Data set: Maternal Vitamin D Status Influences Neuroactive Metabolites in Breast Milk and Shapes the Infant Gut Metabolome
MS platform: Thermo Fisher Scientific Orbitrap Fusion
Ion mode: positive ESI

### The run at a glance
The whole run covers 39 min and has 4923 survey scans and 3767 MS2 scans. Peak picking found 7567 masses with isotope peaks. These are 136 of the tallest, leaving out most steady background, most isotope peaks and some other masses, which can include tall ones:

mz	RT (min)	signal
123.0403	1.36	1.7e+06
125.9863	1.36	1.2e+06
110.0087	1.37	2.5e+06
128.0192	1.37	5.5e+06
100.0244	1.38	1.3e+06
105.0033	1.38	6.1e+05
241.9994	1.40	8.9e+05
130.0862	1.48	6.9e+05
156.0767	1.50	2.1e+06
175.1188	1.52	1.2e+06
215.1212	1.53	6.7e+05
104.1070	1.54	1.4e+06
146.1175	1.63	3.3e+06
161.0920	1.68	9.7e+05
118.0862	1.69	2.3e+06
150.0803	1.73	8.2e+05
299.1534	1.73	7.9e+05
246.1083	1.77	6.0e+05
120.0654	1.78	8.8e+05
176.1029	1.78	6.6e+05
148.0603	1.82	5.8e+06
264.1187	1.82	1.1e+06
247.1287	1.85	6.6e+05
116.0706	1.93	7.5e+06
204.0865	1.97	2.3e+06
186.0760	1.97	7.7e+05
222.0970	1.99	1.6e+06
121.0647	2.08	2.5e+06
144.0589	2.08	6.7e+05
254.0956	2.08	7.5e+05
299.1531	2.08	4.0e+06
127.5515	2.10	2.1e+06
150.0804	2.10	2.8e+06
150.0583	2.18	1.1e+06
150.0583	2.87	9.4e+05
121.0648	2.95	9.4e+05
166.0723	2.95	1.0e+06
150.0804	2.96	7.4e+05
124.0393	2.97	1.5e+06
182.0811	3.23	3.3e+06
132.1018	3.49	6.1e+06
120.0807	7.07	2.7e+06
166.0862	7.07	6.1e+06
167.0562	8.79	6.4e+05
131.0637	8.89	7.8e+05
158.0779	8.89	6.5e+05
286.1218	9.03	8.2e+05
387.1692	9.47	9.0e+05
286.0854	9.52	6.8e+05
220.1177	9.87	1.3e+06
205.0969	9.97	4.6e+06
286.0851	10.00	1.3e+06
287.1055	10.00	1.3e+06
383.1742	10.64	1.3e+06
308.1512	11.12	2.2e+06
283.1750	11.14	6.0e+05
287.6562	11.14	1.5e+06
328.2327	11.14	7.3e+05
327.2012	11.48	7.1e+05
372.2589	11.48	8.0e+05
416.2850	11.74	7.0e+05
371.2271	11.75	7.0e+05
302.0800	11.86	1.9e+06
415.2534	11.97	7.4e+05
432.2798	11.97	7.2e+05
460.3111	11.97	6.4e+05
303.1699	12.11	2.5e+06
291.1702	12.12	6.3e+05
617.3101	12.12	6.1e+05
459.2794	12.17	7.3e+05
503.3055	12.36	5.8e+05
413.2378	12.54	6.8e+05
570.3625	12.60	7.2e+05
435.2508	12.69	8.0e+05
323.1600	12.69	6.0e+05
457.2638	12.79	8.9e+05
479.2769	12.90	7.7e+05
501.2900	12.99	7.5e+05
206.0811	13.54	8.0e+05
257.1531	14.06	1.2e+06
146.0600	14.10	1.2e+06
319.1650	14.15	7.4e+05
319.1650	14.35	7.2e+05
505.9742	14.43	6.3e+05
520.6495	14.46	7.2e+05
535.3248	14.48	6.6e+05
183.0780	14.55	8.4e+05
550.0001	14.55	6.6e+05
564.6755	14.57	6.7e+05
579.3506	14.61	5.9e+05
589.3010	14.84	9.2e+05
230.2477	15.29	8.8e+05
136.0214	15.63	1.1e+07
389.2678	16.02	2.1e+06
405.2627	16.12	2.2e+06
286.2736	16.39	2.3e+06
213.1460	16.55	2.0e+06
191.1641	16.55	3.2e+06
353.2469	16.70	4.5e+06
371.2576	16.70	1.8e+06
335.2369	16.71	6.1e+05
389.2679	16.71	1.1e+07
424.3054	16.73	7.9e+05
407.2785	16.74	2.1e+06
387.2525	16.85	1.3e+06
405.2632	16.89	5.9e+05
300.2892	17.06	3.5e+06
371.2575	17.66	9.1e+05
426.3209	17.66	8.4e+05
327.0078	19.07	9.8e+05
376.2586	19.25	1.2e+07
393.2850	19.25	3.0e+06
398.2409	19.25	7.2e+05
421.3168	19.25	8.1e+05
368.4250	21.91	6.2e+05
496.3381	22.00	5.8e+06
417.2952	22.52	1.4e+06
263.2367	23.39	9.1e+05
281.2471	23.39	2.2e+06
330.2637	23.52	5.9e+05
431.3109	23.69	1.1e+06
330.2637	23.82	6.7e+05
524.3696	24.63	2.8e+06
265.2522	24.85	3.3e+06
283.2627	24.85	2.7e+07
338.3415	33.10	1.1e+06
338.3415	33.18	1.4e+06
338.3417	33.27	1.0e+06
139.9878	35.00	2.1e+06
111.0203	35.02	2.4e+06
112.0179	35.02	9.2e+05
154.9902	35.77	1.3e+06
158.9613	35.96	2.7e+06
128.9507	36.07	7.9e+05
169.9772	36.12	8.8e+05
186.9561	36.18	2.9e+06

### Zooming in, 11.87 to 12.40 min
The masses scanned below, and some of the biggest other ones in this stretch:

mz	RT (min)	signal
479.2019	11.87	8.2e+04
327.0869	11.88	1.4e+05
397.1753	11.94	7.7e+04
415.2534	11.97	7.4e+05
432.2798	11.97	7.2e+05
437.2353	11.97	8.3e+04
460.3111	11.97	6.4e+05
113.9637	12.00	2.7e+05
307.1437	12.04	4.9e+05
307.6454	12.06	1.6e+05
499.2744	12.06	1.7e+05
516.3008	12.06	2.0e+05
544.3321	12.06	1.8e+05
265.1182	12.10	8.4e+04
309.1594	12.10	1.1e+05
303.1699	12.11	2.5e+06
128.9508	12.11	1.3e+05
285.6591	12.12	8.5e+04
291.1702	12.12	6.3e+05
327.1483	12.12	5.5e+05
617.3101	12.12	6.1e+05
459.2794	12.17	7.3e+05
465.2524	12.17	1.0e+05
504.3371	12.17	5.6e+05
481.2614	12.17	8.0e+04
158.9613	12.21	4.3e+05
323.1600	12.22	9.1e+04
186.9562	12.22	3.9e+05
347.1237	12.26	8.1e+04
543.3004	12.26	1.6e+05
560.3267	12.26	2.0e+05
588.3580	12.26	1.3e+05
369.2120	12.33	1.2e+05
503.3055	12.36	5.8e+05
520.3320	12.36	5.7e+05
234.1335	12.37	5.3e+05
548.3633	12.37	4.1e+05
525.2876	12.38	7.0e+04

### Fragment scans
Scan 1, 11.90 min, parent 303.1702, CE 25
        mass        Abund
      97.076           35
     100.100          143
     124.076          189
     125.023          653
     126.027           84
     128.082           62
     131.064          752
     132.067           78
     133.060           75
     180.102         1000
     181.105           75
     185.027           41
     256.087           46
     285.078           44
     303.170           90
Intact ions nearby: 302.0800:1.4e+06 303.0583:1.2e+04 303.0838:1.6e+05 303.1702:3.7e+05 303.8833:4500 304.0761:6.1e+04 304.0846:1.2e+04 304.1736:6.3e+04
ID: Ion formula probably C17H23N2O3+. Confidence 0.72.
Annotated peaks: 124.076: C7H10NO+ | 125.023: C6H5O3+ | 180.102: C10H14NO2+ | 303.170: precursor

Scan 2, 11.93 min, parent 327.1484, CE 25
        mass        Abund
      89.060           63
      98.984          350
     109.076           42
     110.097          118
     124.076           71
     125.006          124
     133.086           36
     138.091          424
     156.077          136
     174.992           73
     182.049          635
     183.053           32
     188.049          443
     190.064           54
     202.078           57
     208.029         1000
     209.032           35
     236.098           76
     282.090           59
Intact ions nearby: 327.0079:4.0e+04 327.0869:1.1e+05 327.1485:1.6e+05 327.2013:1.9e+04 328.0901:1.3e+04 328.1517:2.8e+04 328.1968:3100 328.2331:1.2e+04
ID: The ion is C14H23N4O3S+. This scan alone may not settle the call. The spectrum may be mixed.

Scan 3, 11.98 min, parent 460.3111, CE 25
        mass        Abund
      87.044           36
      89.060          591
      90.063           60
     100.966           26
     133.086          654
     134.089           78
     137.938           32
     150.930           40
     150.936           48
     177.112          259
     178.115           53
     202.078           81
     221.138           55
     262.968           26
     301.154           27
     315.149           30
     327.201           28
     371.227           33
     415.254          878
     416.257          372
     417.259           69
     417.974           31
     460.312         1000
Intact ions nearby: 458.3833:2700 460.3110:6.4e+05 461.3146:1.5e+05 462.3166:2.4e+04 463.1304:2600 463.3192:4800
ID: Tentatively PEG-10EO, CCOCCOCCOCCOCCOCCOCCOCCOCCOCCO (C20H42O10, [M+NH4]+). Confidence 0.52.
Candidates for C20H42O10 [M+NH4]+, with the chance of each: 0.52 PEG-10EO, CCOCCOCCOCCOCCOCCOCCOCCOCCOCCO | 0.48 something else
Annotated peaks: 87.044: C4H7O2+ | 89.060: C4H9O2+ | 133.086: C6H13O3+ | 177.112: C8H17O4+ | 221.138: C10H21O5+ | 415.254: C18H39O10+ (C2H7N lost) | 460.312: precursor

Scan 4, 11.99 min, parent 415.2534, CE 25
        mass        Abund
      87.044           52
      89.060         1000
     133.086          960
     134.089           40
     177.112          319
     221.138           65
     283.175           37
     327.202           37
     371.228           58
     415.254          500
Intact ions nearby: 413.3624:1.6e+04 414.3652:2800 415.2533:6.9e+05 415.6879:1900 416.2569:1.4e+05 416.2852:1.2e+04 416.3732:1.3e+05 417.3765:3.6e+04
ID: Appears at about the same time as scan 3, which has this ion among its fragments, so it may be a piece broken off in the ion source. Going by this scan only: Putatively Nonaethylene glycol (C18H38O10, [M+H]+): OCCOCCOCCOCCOCCOCCOCCOCCOCCO. Belongs to Organic oxygen compounds > Organooxygen compounds.
Annotated peaks: 87.044: C4H7O2+ | 89.060: C4H9O2+ | 133.086: C6H13O3+ | 177.112: C8H17O4+ | 221.138: C10H21O5+ | 283.175: C12H27O7+ | 327.202: C14H31O8+ (C4H8O2 lost) | 371.228: C16H35O9+ (C2H4O lost) | 415.254: precursor

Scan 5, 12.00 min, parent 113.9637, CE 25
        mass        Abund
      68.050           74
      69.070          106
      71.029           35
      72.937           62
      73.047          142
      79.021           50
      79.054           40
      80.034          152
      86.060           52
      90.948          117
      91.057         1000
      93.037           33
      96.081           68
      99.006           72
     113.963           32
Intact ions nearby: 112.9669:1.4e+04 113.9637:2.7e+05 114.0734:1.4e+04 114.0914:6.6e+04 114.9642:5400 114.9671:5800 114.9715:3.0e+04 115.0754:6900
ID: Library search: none. No formula scored well.

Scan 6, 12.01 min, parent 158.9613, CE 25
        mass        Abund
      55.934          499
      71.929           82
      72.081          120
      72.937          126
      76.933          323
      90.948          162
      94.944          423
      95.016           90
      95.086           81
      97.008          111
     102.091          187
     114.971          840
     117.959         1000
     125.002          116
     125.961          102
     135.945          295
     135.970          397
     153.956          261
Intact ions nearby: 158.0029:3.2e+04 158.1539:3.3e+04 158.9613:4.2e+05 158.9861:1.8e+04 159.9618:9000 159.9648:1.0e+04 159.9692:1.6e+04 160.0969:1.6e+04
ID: Likely salt cluster ion. Confidence 0.80.

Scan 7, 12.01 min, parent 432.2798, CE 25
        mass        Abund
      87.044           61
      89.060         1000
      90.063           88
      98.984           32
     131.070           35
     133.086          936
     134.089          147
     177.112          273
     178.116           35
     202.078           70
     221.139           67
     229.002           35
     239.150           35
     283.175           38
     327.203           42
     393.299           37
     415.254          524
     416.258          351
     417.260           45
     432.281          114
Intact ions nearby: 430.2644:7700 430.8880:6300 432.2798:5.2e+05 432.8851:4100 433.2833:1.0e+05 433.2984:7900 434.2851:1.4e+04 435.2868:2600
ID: Comes out with scan 4, and together they fit one molecule, C18H38O10, as [M+H]+ there and [M+NH4]+ here. [M+NH4]+ of C18H38O10, probably Nonaethylene glycol, OCCOCCOCCOCCOCCOCCOCCOCCOCCO. Confidence 0.85. Likely class: Organooxygen compounds.
Candidates for C18H38O10 [M+NH4]+, with the chance of each: 0.85 Nonaethylene glycol, OCCOCCOCCOCCOCCOCCOCCOCCOCCO | 0.15 something else
Annotated peaks: 87.044: C4H7O2+ | 89.060: C4H9O2+ | 133.086: C6H13O3+ | 177.112: C8H17O4+ | 221.139: C10H21O5+ | 415.254: C18H39O10+ (NH3 lost) | 432.281: precursor

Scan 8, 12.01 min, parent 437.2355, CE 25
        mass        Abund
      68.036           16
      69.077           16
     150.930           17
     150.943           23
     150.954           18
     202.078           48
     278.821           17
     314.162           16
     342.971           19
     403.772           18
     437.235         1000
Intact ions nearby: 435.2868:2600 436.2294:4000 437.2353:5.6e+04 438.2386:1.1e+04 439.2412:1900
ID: Appears at about the same time as scan 4, and together they fit one molecule, C18H38O10, as [M+H]+ there and [M+Na]+ here. So this ion is probably C18H38NaO10+.

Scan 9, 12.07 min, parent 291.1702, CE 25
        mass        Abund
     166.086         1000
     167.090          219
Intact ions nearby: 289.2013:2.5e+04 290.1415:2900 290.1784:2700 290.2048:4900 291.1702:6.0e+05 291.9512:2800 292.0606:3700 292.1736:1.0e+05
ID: Ion formula probably C16H23N2O3+. Confidence 0.64. Likely class: Benzene and substituted derivatives.
Candidates for C16H22N2O3 [M+H]+, with the chance of each: 0.07 3-[N-(cyclohexylcarbamoyl)anilino]propanoic acid, O=C(O)CCN(C(=O)NC1CCCCC1)c1ccccc1 | 0.04 3-[N-(cyclopentylmethylcarbamoyl)anilino]propanoic acid, O=C(O)CCN(C(=O)NCC1CCCC1)c1ccccc1 | 0.89 something else
Annotated peaks: 166.086: C9H12NO2+

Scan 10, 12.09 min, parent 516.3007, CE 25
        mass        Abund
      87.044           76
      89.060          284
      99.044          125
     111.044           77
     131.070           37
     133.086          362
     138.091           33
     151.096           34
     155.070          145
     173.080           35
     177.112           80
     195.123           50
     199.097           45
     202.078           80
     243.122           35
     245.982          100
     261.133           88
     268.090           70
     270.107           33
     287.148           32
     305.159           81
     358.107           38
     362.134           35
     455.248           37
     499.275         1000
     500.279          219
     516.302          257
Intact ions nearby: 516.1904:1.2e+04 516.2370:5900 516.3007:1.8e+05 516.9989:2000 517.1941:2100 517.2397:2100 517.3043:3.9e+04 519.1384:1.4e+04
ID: Ion C22H46NO12+, likely [M+NH4]+ of C22H42O12; structure open. Confidence 0.80.
Candidates for C22H42O12 [M+NH4]+, with the chance of each: 0.46 OCCOCCOCCOCCOC1COC2C(OCCOCCOCCOCCO)COC12 | 0.07 O=C(CCCCC(=O)OCCOCCOCCOCCO)OCCOCCOCCOCCO | 0.47 something else
Annotated peaks: 87.044: C4H7O2+ | 89.060: C4H9O2+ | 99.044: C5H7O2+ | 111.044: C6H7O2+ | 133.086: C6H13O3+ | 155.070: C8H11O3+ | 177.112: C8H17O4+ | 195.123: C8H19O5+ | 199.097: C10H15O4+ | 261.133: C12H21O6+ | 499.275: C22H43O12+ (NH3 lost) | 516.302: precursor

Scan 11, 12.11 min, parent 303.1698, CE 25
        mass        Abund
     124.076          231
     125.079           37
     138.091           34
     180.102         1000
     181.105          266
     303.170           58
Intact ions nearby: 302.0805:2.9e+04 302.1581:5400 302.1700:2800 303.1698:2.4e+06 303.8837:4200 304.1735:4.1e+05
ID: Ion formula probably C17H23N2O3+. Confidence 0.53.
Annotated peaks: 124.076: C7H10NO+ | 180.102: C10H14NO2+ | 303.170: precursor

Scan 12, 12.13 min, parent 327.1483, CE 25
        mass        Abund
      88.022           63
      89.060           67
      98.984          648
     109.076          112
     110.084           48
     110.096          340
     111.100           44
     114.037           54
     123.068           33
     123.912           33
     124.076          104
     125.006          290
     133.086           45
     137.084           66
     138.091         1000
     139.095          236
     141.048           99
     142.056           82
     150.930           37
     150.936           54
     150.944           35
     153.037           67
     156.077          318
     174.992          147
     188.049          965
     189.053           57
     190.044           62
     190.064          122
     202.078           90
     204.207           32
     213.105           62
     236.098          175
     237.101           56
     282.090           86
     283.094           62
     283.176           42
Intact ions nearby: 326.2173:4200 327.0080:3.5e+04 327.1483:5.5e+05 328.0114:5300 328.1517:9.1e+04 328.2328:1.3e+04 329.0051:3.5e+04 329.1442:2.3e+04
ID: Ion C14H23N4O3S+, likely [M+H]+ of C14H22N4O3S; structure open. Confidence 0.92. Likely class: Organonitrogen compounds.
Annotated peaks: 88.022: C3H6NS+ | 109.076: C6H9N2+ | 110.096: C7H12N+ | 114.037: C5H8NS+ | 124.076: C7H10NO+ | 125.006: C6H5OS+ | 138.091: C8H12NO+ | 141.048: C6H9N2S+ | 153.037: C8H9OS+ | 156.077: C6H10N3O2+ | 188.049: C6H10N3O2S+ | 190.064: C6H12N3O2S+ | 213.105: C10H17N2OS+ | 236.098: C12H16N2OS+• | 282.090: C12H16N3O3S+ (C2H7N lost) | 283.176: C13H23N4O3+ (CS lost)

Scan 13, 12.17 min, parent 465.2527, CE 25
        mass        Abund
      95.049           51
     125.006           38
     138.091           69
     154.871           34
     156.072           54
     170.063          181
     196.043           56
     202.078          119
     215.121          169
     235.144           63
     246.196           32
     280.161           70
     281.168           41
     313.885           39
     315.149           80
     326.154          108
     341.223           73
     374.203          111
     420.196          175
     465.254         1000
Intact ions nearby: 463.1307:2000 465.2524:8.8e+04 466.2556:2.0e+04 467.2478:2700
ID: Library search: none. Ranked ion formulas (unconfirmed): C23H37N4O4S+ 0.37. Neutral losses: C2H7N to 420.196. Fragments with one fitting formula: 138.091 C8H12NO+, 95.049 C6H7O+.

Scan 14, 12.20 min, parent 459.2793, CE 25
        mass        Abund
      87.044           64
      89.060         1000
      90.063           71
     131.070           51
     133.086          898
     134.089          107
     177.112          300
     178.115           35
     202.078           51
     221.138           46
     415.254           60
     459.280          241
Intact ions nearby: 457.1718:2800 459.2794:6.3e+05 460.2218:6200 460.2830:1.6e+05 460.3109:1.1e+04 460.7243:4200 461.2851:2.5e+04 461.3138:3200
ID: Formula C20H42O11, ion [M+H]+. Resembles decaethylene glycol (OCCOCCOCCOCCOCCOCCOCCOCCOCCOCCO) but not peak for peak; possibly an isomer.
Annotated peaks: 87.044: C4H7O2+ | 89.060: C4H9O2+ | 131.070: C6H11O3+ | 133.086: C6H13O3+ | 177.112: C8H17O4+ | 221.138: C10H21O5+ | 415.254: C18H39O10+ (C2H4O lost) | 459.280: precursor

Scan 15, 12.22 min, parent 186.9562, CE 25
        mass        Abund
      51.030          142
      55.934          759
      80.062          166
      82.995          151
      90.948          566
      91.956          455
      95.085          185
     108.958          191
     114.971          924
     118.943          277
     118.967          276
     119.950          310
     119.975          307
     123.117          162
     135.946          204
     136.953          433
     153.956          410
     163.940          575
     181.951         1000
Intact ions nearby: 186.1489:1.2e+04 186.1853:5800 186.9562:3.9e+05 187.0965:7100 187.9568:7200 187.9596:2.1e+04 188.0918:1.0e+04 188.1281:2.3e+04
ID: Likely inorganic or metal-containing ion. Confidence 0.80.

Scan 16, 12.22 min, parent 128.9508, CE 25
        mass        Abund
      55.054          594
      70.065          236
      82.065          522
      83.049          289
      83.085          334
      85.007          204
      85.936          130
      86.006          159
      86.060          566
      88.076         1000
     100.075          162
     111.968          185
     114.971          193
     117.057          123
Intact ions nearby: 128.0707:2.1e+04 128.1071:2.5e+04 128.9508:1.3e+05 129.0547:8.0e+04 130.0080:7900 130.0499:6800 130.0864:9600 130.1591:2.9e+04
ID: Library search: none. No formula scored well.

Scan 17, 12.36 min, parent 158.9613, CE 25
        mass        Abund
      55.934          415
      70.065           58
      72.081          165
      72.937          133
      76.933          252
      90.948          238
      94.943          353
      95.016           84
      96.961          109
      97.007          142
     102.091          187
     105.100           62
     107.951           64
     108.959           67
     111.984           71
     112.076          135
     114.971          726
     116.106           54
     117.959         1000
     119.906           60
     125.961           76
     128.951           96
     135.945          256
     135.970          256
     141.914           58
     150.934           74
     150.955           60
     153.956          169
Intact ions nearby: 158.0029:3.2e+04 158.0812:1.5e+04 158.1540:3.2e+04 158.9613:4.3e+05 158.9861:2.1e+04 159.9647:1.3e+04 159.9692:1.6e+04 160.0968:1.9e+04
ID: Likely salt cluster ion. Confidence 0.80.

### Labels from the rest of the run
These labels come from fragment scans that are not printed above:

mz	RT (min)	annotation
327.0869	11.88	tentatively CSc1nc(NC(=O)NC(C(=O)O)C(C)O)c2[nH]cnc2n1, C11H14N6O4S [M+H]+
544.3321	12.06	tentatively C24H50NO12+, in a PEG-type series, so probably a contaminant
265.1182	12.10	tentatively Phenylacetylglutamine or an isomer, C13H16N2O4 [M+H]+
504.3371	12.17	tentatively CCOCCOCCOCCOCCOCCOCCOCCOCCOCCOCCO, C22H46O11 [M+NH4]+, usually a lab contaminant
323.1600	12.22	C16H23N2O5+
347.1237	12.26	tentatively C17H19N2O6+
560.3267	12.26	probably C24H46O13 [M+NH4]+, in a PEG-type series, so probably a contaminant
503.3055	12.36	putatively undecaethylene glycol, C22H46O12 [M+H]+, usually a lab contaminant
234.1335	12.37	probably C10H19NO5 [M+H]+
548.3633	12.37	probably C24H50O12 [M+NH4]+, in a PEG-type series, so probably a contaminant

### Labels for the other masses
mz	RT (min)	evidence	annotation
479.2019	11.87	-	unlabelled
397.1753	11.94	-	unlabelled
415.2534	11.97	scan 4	putatively Nonaethylene glycol, C18H38O10 [M+H]+, usually a lab contaminant
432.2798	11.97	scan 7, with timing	probably [M+NH4]+ of the molecule that gives 415.2534 (putatively Nonaethylene glycol), usually a lab contaminant
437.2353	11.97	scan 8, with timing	probably [M+Na]+ of the molecule that gives 415.2534 (putatively Nonaethylene glycol), usually a lab contaminant
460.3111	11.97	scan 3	tentatively PEG-10EO, C20H42O10 [M+NH4]+, usually a lab contaminant
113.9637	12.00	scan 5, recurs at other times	unlabelled (perhaps background, or a peak's tail)
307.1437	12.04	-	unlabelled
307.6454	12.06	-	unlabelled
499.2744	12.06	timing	probably [M+H]+ of the molecule that gives 516.3008 (C22H42O12), in a PEG-type series, so probably a contaminant
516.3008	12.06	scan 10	probably C22H42O12 [M+NH4]+, in a PEG-type series, so probably a contaminant
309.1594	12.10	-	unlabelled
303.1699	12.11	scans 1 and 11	tentatively C17H23N2O3+
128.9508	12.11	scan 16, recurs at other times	unlabelled (perhaps background, or a peak's tail)
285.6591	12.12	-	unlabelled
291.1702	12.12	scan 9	tentatively C16H23N2O3+
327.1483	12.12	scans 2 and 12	probably C14H22N4O3S [M+H]+
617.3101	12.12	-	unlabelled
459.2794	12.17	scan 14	tentatively decaethylene glycol or an isomer, C20H42O11 [M+H]+, usually a lab contaminant
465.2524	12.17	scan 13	unlabelled
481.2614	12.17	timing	probably [M+Na]+ of the molecule that gives 459.2794 (tentatively decaethylene glycol or an isomer), usually a lab contaminant
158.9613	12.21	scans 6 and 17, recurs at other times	probably a salt cluster ion (perhaps background, or a peak's tail)
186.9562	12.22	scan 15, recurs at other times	probably an inorganic or metal-containing ion (perhaps background, or a peak's tail)
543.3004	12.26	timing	probably [M+H]+ of the molecule that gives 560.3267 (C24H46O13), in a PEG-type series, so probably a contaminant
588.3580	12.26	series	likely a PEG-type polymer or detergent, in a series with steps of C2H4O
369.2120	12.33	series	likely a PEG-type polymer or detergent, in a series with steps of C2H4O
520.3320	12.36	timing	probably [M+NH4]+ of the molecule that gives 503.3055 (putatively undecaethylene glycol), usually a lab contaminant
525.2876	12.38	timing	probably [M+Na]+ of the molecule that gives 503.3055 (putatively undecaethylene glycol), usually a lab contaminant

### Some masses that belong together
- At 11.97 min, 3 masses probably come from one molecule, putatively Nonaethylene glycol (C18H38O10), usually a lab contaminant: 415.2534 [M+H]+, 437.2353 [M+Na]+ and 432.2798 [M+NH4]+.
- At 12.06 min, 2 masses probably come from one molecule, C22H42O12, in a PEG-type series, so probably a contaminant: 516.3008 [M+NH4]+ and 499.2744 [M+H]+.
- At 12.17 min, 2 masses probably come from one molecule, tentatively decaethylene glycol or an isomer (C20H42O11), usually a lab contaminant: 459.2794 [M+H]+ and 481.2614 [M+Na]+.
- At 12.26 min, 2 masses probably come from one molecule, C24H46O13, in a PEG-type series, so probably a contaminant: 560.3267 [M+NH4]+ and 543.3004 [M+H]+.
- At 12.36 min, 3 masses probably come from one molecule, putatively undecaethylene glycol (C22H46O12), usually a lab contaminant: 503.3055 [M+H]+, 525.2876 [M+Na]+ and 520.3320 [M+NH4]+.